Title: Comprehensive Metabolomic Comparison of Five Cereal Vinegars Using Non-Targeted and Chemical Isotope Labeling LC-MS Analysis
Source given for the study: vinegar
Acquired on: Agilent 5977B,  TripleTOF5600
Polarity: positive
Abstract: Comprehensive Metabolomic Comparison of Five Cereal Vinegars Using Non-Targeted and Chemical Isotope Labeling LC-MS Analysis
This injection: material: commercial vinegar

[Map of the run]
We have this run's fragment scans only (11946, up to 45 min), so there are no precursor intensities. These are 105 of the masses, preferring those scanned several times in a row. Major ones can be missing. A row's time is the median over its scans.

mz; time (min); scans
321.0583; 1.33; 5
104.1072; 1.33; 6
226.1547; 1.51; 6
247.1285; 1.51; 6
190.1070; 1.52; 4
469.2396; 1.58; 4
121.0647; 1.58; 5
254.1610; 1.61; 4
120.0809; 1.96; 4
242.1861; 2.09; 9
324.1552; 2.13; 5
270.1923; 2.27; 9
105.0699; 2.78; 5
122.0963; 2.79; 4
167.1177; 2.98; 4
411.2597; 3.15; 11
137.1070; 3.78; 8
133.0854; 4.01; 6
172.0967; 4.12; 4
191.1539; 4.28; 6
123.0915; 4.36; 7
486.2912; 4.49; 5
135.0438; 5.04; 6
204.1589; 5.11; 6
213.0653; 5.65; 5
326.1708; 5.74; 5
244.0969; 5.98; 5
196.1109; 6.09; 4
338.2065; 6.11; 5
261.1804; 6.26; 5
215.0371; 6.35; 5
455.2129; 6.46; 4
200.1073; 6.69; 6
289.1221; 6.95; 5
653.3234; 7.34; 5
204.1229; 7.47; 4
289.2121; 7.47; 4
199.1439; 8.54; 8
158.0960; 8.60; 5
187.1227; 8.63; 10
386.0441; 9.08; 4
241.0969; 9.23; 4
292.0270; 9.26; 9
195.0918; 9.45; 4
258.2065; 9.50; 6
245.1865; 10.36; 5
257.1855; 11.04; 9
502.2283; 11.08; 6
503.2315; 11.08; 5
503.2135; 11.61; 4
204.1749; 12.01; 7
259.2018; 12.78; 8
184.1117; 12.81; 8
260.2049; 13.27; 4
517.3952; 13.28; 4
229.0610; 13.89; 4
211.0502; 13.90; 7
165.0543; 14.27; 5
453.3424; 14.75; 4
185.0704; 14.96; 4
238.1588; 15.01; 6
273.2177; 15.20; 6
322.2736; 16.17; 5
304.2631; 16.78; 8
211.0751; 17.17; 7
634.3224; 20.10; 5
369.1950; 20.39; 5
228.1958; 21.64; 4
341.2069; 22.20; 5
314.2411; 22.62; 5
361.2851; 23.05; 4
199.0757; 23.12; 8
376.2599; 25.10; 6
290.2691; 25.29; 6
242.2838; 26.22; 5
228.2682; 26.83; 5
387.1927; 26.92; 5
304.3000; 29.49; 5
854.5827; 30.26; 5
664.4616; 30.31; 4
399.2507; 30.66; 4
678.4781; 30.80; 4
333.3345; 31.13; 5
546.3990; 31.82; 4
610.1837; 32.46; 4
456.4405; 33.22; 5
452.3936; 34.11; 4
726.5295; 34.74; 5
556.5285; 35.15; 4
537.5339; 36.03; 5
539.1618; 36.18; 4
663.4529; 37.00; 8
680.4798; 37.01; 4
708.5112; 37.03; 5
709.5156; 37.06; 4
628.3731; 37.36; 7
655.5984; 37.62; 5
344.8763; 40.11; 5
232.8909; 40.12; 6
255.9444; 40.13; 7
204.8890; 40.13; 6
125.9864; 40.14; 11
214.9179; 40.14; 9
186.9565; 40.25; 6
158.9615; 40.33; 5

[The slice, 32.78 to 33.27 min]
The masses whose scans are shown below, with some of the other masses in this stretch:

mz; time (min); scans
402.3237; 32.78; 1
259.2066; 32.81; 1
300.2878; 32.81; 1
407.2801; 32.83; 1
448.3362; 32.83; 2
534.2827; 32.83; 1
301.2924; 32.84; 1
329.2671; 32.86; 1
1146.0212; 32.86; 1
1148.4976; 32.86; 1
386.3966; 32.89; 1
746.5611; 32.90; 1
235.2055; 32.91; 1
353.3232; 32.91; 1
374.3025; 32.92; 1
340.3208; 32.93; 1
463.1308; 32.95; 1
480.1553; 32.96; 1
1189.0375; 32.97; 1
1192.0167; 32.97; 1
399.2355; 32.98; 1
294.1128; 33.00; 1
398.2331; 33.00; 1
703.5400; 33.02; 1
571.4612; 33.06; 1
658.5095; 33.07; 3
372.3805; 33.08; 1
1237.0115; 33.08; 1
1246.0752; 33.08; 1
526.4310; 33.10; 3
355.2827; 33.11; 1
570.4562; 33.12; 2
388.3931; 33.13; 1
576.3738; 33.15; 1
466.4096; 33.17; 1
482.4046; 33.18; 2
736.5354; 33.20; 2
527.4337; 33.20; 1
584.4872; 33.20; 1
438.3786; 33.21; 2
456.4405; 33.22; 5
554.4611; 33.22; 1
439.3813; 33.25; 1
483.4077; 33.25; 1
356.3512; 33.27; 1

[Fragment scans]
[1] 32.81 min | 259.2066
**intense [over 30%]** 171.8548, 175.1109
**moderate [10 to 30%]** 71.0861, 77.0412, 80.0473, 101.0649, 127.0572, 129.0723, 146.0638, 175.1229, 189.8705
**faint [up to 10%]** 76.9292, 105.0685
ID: Best ion formula, uncertain: C18H27O+.

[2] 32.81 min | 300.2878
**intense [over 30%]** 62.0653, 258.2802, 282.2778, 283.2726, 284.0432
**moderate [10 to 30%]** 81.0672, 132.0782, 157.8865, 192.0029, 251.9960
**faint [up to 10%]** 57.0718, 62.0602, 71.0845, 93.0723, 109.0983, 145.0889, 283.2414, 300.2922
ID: Best ion formula, uncertain: C18H38NO2+. The call may need more than this one scan. Some main peaks are unassigned, so the spectrum may be mixed.

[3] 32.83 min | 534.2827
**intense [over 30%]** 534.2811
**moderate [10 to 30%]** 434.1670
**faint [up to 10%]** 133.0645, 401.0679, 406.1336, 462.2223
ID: Best ion formula, uncertain: C35H37N2O3+. The selected precursor is its M+1 isotope peak.

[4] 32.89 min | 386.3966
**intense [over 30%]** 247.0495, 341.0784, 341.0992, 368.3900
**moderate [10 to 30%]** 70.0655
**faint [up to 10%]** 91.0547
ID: Low-mass fragments fit 91.0547 C7H7+, 70.0655 C4H8N+. Commonly read as 70.0655 (proline immonium), though other structures fit.

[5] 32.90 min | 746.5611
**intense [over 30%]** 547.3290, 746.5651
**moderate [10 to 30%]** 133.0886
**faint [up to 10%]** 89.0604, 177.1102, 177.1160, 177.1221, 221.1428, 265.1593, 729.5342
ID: Best ion formula, uncertain: C37H80NO13+.

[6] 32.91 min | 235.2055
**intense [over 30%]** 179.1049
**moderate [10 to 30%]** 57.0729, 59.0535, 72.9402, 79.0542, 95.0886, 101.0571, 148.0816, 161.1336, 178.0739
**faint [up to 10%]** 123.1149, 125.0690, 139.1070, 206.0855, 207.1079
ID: Best ion formula, uncertain: C16H27O+. The call may need more than this one scan.

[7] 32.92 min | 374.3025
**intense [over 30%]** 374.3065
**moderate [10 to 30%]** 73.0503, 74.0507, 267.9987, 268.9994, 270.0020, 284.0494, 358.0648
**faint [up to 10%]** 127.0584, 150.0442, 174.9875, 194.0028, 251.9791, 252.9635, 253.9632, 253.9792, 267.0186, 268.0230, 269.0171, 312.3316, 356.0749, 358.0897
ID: Best ion formula, uncertain: C22H41NNaO2+. This ion alone may not settle the call.

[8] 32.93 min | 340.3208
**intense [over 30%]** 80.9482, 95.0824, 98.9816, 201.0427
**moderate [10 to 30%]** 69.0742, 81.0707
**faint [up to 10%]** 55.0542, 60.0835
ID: Low-mass fragments fit 81.0707 C6H9+, 55.0542 C4H7+.

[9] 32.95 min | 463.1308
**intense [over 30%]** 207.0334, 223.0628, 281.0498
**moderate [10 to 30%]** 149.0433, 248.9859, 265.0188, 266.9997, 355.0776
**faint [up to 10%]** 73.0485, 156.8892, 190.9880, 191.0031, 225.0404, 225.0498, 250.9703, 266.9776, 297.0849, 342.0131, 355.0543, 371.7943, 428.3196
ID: Likely siloxane background ion. Confidence 0.95.

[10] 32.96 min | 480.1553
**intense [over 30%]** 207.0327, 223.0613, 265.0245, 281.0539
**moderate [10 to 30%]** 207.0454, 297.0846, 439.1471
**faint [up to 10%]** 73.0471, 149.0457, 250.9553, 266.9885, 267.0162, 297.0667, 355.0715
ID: Likely siloxane background ion. Confidence 0.95.

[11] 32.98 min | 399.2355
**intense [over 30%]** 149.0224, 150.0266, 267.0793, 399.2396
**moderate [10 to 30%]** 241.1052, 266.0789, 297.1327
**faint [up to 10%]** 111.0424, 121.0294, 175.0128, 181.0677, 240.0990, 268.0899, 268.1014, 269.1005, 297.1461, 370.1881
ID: Best ion formula, uncertain: C24H32NO4+. The selected precursor is its M+1 isotope peak.

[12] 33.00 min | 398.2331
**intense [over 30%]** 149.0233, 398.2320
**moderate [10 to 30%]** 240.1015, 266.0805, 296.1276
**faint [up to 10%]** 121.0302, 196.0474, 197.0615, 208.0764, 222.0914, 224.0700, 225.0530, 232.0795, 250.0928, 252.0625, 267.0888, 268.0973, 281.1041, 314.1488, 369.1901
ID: Tentative: Diethylamino hydroxybenzoyl hexyl benzoate (C24H31NO4, [M+H]+), c1c(N(CC)CC)ccc(C(=O)c2ccccc2C(=O)OCCCCCC)c1O, or a close isomer.
Peaks: 398.2320 C24H32NO4+ (precursor); 296.1276 C18H18NO3+; 268.0973 C16H14NO3+; 240.1015 C15H14NO2+; 224.0700 C14H10NO2+; 208.0764 C14H10NO+; 149.0233 C8H5O3+

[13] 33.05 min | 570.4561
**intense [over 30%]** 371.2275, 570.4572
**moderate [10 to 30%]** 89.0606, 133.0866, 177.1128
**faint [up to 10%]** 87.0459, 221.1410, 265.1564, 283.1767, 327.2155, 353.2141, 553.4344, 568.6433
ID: Likely formula C29H60O9 ([M+NH4]+, ion C29H64NO9+). Confidence 0.94.
Structure candidates for C29H60O9 [M+NH4]+, most likely first: 23% CCCCCCCCCCCC(C)OCCOCCOCCOCCOCCOCCOCCOCCO; 6% CCCCCCCCCCCCCOCCOCCOCCOCCOCCOCCOCCOCCO; 3% CCCCCCC(CCCCCC)OCCOCCOCCOCCOCCOCCOCCOCCO (in silico); 68% not listed
Peaks: 570.4572 C29H64NO9+ (precursor); 553.4344 C29H61O9+ loss of NH3; 371.2275 C16H35O9+; 283.1767 C12H27O7+; 177.1128 C8H17O4+; 133.0866 C6H13O3+; 89.0606 C4H9O2+

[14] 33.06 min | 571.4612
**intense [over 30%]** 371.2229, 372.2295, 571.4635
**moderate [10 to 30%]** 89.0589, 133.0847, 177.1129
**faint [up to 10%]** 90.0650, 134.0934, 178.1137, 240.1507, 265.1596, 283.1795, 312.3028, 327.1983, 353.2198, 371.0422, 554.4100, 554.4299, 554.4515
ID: Best ion formula, uncertain: C29H64NO9+. The selected precursor is its M+1 isotope peak.

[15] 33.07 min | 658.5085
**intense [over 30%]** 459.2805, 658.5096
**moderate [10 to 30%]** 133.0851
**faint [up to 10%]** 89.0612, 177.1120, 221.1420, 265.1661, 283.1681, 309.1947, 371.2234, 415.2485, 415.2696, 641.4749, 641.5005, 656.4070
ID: Best ion formula, uncertain: C33H72NO11+. Confidence 0.71.
Structure candidates for C33H68O11 [M+NH4]+, most likely first: 28% CCCCCCCCCCCC(C)OCCOCCOCCOCCOCCOCCOCCOCCOCCOCCO; 10% C13-Alcohol-10-ethoxylate, CCCCCCCCCCCCCOCCOCCOCCOCCOCCOCCOCCOCCOCCOCCO; 62% not listed
Peaks: 658.5096 C33H72NO11+ (precursor); 459.2805 C20H43O11+; 265.1661 C12H25O6+; 177.1120 C8H17O4+; 133.0851 C6H13O3+

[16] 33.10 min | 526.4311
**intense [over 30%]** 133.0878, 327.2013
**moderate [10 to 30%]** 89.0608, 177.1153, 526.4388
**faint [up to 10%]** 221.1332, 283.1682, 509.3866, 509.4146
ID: The ion is C27H60NO8+. Confidence 0.96. Class: Organooxygen compounds.
Peaks: 526.4388 C27H60NO8+ (precursor); 327.2013 C14H31O8+; 177.1153 C11H15NO+•

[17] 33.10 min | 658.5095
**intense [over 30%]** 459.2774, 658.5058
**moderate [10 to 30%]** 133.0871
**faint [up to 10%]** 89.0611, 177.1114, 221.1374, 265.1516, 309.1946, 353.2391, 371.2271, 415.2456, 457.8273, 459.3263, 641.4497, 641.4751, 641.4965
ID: Low-mass fragments fit 133.0871 C6H13O3+, 89.0611 C4H9O2+. Commonly read as 133.0871 (polyethylene glycol unit), though other structures fit.

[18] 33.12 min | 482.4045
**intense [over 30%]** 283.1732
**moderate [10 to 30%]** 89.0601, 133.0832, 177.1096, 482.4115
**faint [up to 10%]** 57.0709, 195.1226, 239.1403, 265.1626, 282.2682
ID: The ion is C25H56NO7+. A better scan would help confirm this.

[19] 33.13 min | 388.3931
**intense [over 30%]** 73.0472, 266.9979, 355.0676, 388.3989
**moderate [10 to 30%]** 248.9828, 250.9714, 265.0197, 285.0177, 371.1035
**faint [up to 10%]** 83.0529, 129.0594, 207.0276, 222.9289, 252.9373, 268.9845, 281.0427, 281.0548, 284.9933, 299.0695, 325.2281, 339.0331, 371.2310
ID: Best ion formula, uncertain: C27H50N+. Some main peaks are unassigned, so the spectrum may be mixed.

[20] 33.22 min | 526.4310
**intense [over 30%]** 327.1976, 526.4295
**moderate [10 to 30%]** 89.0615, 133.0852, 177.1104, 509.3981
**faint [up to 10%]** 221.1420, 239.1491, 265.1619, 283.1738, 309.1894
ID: Best ion formula, uncertain: C27H60NO8+. A better scan would help confirm this. Some main peaks are unassigned, so the spectrum may be mixed.

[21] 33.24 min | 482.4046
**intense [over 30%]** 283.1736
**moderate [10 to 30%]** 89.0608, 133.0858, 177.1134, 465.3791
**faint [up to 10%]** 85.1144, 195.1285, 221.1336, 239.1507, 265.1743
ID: Likely formula C25H52O7 ([M+NH4]+, ion C25H56NO7+).

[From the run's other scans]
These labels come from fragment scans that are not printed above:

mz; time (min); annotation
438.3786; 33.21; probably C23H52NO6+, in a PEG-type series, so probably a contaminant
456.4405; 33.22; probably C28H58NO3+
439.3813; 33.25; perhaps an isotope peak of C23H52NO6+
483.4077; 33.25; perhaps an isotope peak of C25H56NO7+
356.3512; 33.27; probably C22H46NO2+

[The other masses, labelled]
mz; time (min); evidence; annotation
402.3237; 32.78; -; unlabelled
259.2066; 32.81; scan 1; tentatively C18H27O+
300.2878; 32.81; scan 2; tentatively C18H38NO2+ (the spectrum may be mixed)
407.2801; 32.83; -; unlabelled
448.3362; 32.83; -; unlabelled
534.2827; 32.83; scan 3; perhaps an isotope peak of C35H37N2O3+
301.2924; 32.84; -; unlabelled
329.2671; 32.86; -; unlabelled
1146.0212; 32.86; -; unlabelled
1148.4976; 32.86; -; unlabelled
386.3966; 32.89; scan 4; unlabelled
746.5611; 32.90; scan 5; tentatively C37H80NO13+
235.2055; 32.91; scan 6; tentatively C16H27O+
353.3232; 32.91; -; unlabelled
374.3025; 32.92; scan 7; tentatively C22H41NNaO2+
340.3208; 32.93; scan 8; unlabelled
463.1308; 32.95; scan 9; probably a siloxane background ion
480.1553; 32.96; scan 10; probably a siloxane background ion
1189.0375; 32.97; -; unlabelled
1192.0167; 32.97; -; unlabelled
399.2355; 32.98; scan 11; perhaps an isotope peak of C24H32NO4+
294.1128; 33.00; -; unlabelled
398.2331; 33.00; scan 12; tentatively Diethylamino hydroxybenzoyl hexyl benzoate or an isomer, C24H31NO4 [M+H]+
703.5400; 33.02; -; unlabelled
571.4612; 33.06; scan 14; perhaps an isotope peak of C29H64NO9+
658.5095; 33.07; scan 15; tentatively C33H72NO11+
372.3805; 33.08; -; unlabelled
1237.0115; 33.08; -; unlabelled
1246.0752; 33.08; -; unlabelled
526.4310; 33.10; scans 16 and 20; C27H60NO8+, in a PEG-type series, so probably a contaminant
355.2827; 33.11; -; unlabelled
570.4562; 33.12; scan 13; probably C29H60O9 [M+NH4]+, in a PEG-type series, so probably a contaminant
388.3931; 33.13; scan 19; tentatively C27H50N+ (the spectrum may be mixed)
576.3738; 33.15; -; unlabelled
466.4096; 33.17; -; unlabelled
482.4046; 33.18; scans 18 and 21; probably C25H52O7 [M+NH4]+, in a PEG-type series, so probably a contaminant
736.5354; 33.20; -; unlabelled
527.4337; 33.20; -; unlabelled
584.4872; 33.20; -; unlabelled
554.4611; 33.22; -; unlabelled